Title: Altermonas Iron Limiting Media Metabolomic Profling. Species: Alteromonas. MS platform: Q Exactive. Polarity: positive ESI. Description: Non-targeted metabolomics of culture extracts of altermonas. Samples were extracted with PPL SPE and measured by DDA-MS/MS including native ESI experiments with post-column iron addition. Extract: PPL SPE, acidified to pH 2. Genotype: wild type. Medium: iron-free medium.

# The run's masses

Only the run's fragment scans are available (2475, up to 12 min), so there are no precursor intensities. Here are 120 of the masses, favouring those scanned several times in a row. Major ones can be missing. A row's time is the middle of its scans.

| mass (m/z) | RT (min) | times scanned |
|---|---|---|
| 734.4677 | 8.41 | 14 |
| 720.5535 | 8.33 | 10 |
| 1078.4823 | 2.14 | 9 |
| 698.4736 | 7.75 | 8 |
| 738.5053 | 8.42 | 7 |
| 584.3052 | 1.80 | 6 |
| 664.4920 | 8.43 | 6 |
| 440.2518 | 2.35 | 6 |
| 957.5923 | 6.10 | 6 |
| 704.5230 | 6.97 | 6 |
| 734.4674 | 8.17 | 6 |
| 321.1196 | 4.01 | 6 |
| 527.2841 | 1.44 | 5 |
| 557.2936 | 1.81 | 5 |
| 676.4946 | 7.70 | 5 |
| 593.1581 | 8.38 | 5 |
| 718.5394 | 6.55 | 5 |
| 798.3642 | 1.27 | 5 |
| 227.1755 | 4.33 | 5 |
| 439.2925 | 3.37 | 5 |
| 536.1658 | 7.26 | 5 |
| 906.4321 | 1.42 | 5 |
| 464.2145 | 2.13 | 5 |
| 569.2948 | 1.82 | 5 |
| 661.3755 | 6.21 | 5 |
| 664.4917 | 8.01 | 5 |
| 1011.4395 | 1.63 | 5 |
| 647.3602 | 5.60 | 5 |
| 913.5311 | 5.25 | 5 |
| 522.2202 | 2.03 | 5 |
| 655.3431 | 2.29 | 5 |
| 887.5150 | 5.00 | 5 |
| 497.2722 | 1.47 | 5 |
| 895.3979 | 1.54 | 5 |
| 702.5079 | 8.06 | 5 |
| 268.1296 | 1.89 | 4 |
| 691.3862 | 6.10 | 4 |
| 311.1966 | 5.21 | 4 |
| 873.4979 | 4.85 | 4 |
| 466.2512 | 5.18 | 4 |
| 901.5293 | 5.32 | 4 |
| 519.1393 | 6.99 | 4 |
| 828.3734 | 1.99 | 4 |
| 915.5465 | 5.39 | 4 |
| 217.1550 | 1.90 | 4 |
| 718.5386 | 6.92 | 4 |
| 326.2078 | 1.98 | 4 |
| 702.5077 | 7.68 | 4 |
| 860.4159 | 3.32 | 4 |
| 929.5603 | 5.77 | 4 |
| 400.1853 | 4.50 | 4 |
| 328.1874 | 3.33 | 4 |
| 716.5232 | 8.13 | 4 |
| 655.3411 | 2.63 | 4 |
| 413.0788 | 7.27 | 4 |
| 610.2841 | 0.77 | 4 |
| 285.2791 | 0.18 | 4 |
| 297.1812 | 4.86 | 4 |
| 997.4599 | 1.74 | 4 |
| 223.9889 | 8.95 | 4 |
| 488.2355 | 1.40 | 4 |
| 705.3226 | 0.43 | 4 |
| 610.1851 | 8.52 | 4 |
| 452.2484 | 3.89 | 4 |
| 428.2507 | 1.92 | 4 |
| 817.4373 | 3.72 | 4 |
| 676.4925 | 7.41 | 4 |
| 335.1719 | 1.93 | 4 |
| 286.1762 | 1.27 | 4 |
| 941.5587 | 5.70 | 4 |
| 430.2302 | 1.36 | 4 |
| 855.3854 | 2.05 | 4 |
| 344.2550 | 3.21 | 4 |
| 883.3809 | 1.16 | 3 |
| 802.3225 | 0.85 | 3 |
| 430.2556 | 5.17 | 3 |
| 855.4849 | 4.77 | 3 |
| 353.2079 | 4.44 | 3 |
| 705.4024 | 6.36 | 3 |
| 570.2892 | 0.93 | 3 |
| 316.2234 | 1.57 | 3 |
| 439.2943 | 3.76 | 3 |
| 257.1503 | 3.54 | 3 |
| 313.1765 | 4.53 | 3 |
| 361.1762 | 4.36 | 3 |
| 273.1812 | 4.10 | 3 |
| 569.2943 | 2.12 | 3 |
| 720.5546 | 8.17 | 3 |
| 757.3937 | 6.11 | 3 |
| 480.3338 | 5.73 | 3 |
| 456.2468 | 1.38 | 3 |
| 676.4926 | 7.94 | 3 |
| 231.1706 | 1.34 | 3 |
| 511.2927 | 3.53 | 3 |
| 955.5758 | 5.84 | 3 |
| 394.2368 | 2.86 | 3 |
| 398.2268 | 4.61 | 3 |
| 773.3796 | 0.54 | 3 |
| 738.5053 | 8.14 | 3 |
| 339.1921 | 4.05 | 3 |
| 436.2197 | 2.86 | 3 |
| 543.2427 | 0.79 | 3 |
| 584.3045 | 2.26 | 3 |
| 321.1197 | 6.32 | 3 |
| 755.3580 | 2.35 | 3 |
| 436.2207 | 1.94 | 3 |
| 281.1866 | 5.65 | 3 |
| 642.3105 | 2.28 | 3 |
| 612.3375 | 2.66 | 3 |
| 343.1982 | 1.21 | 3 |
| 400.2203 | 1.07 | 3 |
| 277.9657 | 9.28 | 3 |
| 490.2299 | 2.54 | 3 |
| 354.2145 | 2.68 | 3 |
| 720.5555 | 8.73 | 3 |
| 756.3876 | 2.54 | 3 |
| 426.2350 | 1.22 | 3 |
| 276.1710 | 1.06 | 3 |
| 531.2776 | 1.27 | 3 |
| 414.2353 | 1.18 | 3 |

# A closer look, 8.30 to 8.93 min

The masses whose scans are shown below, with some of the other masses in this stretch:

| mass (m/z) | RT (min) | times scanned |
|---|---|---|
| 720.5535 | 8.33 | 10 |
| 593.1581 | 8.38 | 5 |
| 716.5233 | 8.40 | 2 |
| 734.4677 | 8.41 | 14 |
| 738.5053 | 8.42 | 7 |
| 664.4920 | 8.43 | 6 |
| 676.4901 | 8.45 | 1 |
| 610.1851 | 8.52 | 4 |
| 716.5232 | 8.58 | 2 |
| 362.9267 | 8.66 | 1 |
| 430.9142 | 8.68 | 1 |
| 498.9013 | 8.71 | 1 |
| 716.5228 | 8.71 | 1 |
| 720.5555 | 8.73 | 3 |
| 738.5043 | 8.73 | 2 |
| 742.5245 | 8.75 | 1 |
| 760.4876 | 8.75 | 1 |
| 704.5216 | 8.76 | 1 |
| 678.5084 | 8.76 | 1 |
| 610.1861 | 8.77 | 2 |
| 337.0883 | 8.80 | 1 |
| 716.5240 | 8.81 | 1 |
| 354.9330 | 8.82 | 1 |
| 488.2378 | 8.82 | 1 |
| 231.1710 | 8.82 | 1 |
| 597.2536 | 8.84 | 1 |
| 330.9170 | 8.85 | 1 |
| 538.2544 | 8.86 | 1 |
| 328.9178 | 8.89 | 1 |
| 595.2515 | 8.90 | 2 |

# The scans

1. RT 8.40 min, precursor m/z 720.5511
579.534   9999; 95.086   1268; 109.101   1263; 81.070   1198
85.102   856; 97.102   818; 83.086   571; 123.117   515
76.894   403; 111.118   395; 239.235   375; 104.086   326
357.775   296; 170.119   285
phosphatidylethanolamine; PE 34:0; C39H78NO8P; [M+H]+. Sum composition; the individual chains are not resolved.
Peak formulas, by exact mass:
- 579.534 = C37H71O4+
- 123.117 = C9H15+
- 109.101 = C8H13+
- 97.102 = C7H13+
- 95.086 = C7H11+
- 85.102 = C6H13+
- 83.086 = C6H11+
- 81.070 = C6H9+

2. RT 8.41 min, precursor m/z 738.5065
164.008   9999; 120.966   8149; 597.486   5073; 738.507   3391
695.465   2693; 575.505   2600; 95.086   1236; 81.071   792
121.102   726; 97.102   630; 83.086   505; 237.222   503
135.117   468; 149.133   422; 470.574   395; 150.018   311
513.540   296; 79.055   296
Ion C39H74NNaO8P+, likely [M+Na]+ of C39H74NO8P; structure open. Class: Glycerophospholipids.
Peak formulas, by exact mass:
- 738.507 = precursor
- 695.465 = C37H69NaO8P+ (C2H5N lost)
- 575.505 = C37H67O4+
- 237.222 = C16H29O+
- 164.008 = C2H8NNaO4P+
- 149.133 = C11H17+
- 135.117 = C10H15+
- 121.102 = C9H13+
- 97.102 = C7H13+
- 95.086 = C7H11+
- 83.086 = C6H11+
- 81.071 = C6H9+

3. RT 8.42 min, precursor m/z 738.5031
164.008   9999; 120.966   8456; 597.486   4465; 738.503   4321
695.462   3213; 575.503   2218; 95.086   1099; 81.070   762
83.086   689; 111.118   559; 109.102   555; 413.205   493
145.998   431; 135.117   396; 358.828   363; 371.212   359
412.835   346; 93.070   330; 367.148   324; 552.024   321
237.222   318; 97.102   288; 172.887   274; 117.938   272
Ion C39H74NNaO8P+, likely [M+Na]+ of C39H74NO8P; structure open.
Peak formulas, by exact mass:
- 738.503 = precursor
- 695.462 = C37H69NaO8P+ (C2H5N lost)
- 164.008 = C2H8NNaO4P+
- 145.998 = C2H6NNaO3P+
- 111.118 = C8H15+
- 109.102 = C8H13+
- 95.086 = C7H11+
- 83.086 = C6H11+
- 81.070 = C6H9+

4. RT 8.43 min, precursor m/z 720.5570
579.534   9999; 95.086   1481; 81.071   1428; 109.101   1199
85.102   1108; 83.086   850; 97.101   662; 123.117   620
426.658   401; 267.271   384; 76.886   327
Lipid: PE 34:0 (C39H78NO8P, [M+H]+).
Peak formulas, by exact mass:
- 579.534 = C37H71O4+
- 123.117 = C9H15+
- 109.101 = C8H13+
- 97.101 = C7H13+
- 95.086 = C7H11+
- 85.102 = C6H13+
- 83.086 = C6H11+
- 81.071 = C6H9+

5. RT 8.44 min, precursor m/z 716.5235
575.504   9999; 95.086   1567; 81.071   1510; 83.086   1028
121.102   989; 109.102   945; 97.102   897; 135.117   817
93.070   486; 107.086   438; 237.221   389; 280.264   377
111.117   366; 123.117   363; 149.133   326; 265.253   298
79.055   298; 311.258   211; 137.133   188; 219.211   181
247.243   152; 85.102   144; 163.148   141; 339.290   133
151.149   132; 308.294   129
Elutes with scan 2, and the two masses fit one molecule, C39H74NO8P, as [M+Na]+ there and [M+H]+ here. [M+H]+ of PE 34:2, C39H74NO8P (rule-based lipid annotation).
Peak formulas, by exact mass:
- 575.504 = C37H67O4+
- 135.117 = C10H15+
- 121.102 = C9H13+
- 109.102 = C8H13+
- 107.086 = C8H11+
- 97.102 = C7H13+
- 95.086 = C7H11+
- 93.070 = C7H9+
- 83.086 = C6H11+
- 81.071 = C6H9+

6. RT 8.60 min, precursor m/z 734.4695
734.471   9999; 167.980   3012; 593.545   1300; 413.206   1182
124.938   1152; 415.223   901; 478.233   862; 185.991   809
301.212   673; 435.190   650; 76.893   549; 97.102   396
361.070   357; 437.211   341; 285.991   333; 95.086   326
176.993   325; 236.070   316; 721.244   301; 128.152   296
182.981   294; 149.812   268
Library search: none. No formula scored well. Low-mass fragments fit 97.102 C7H13+, 95.086 C7H11+.

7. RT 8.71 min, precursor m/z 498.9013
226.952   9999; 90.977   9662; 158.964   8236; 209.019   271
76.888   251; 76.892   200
Likely salt cluster ion.

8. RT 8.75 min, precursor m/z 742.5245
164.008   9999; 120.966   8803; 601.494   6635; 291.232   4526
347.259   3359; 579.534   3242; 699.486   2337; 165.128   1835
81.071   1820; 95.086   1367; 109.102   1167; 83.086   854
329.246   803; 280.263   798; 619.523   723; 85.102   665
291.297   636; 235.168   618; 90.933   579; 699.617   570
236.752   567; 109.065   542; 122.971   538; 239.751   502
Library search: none. No formula scored well. Low-mass fragments fit 165.128 C11H17O+, 109.102 C8H13+, 109.065 C7H9O+, 95.086 C7H11+, 85.102 C6H13+, 83.086 C6H11+, 81.071 C6H9+.

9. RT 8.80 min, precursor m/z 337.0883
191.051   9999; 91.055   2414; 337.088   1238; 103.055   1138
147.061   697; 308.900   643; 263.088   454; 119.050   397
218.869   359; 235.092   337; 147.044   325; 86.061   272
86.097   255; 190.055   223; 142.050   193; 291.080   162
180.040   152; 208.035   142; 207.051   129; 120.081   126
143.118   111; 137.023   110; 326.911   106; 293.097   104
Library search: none. No formula scored well. Low-mass fragments fit 103.055 C8H7+, 91.055 C7H7+.

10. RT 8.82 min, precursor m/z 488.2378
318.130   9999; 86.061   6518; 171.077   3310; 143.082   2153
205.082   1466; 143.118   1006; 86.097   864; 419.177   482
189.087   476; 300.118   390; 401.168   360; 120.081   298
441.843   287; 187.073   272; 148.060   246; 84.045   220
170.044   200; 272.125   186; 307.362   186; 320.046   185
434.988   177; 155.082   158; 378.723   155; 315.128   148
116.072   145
Tentatively CC(C)CC(NC(=O)CN)C(=O)N1CC(O)CC1C(=O)NCC(=O)NC(CCC(=O)O)C(=O)O or a related isomer (C20H33N5O9, [M+H]+).
Peak formulas, by exact mass:
- 419.177 = C16H27N4O9+ (C4H7N lost)
- 318.130 = C12H20N3O7+
- 205.082 = C7H13N2O5+
- 189.087 = C7H13N2O4+
- 171.077 = C7H11N2O3+
- 143.118 = C7H15N2O+
- 143.082 = C6H11N2O2+
- 86.097 = C5H12N+
- 86.061 = C4H8NO+
Candidates for C20H33N5O9 [M+H]+, with the chance of each:
- CC(C)CC(NC(=O)CN)C(=O)N1CC(O)CC1C(=O)NCC(=O)NC(CCC(=O)O)C(=O)O 0.41
- CCC(C)C(NC(=O)CN)C(=O)N1CC(O)CC1C(=O)NCC(=O)NC(CCC(=O)O)C(=O)O (in silico) 0.04
- other 0.55

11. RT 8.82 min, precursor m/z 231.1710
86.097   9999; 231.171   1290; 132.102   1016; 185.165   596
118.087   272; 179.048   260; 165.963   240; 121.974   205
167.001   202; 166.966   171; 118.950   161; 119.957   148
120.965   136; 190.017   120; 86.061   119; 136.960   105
Tentatively H-Ile-Val-OH, CCC(C)C(N)C(=O)NC(C(=O)O)C(C)C or a related isomer (C11H22N2O3, [M+H]+).
Peak formulas, by exact mass:
- 231.171 = precursor
- 185.165 = C10H21N2O+ (CH2O2 lost)
- 132.102 = C6H14NO2+ (C5H9NO lost)
- 86.097 = C5H12N+
Candidates for C11H22N2O3 [M+H]+, with the chance of each:
- H-Ile-Val-OH, CCC(C)C(N)C(=O)NC(C(=O)O)C(C)C 0.25
- Leucylvaline, CC(C)CC(N)C(=O)NC(C(=O)O)C(C)C 0.06
- other 0.69

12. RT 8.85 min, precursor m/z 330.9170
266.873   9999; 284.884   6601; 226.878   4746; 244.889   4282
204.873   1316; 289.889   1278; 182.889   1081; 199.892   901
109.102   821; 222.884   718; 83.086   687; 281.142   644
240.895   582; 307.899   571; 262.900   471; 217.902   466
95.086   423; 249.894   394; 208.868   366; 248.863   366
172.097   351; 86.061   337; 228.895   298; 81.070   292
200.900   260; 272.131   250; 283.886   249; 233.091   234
Likely inorganic or metal-containing ion.

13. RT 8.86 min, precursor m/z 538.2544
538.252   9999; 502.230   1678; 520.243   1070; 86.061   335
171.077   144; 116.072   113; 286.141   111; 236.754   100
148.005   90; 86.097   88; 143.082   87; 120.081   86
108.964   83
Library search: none. Formula candidates: C30H34F2N3O4+, score 0.19; C27H35F3N3O5+, score 0.17. Mass differences fit H2O to 520.243. Low-mass fragments fit 120.081 C8H10N+, 116.072 C5H10NO2+, 86.097 C5H12N+, 86.061 C4H8NO+.

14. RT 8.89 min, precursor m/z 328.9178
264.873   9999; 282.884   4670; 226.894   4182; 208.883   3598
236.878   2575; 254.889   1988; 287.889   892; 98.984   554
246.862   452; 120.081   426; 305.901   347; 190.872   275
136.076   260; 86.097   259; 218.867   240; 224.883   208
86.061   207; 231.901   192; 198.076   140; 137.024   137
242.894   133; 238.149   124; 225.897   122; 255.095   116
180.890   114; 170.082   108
Likely inorganic or metal-containing ion.

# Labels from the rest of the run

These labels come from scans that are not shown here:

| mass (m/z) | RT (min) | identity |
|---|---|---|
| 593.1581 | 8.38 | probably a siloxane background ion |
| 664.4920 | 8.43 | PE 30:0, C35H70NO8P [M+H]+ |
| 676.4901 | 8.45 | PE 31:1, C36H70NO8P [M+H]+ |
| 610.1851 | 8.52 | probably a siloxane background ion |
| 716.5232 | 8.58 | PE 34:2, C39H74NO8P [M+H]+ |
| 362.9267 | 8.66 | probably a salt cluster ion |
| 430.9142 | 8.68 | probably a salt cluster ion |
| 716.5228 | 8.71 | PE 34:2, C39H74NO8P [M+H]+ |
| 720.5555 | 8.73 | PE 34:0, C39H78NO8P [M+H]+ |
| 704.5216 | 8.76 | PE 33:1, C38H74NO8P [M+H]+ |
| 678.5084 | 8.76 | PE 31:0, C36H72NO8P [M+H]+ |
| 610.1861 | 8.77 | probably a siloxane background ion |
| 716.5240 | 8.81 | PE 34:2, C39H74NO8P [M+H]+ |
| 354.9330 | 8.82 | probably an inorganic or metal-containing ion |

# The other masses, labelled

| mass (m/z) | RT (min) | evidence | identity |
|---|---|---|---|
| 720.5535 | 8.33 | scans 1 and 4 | PE 34:0, C39H78NO8P [M+H]+ |
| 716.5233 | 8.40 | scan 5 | PE 34:2, C39H74NO8P [M+H]+ |
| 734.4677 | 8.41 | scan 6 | unknown |
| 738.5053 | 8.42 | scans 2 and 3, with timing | probably [M+Na]+ of the molecule that gives 716.5233 (PE 34:2) |
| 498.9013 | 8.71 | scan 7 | probably a salt cluster ion |
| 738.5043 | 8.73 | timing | probably [M+Na]+ of the molecule that gives 716.5228 (PE 34:2) |
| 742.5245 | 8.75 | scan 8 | unknown |
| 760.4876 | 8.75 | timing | probably [M+2Na-H]+ of the molecule that gives 716.5228 (PE 34:2) |
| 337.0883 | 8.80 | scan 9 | unknown |
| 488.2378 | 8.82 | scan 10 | tentatively CC(C)CC(NC(=O)CN)C(=O)N1CC(O)CC1C(=O)NCC(=O)NC(CCC(=O)O)C(=O)O or an isomer, C20H33N5O9 [M+H]+ |
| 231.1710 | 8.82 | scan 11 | tentatively H-Ile-Val-OH or an isomer, C11H22N2O3 [M+H]+ |
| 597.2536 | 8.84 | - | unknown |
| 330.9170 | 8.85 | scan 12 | probably an inorganic or metal-containing ion |
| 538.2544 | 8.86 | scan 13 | unknown |
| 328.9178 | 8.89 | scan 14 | probably an inorganic or metal-containing ion |
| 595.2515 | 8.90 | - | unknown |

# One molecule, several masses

- At 8.40 min, 2 masses probably come from one molecule, PE 34:2 (C39H74NO8P): 716.5233 [M+H]+ and 738.5053 [M+Na]+.
- At 8.71 min, 3 masses probably come from one molecule, PE 34:2 (C39H74NO8P): 716.5228 [M+H]+, 738.5043 [M+Na]+ and 760.4876 [M+2Na-H]+.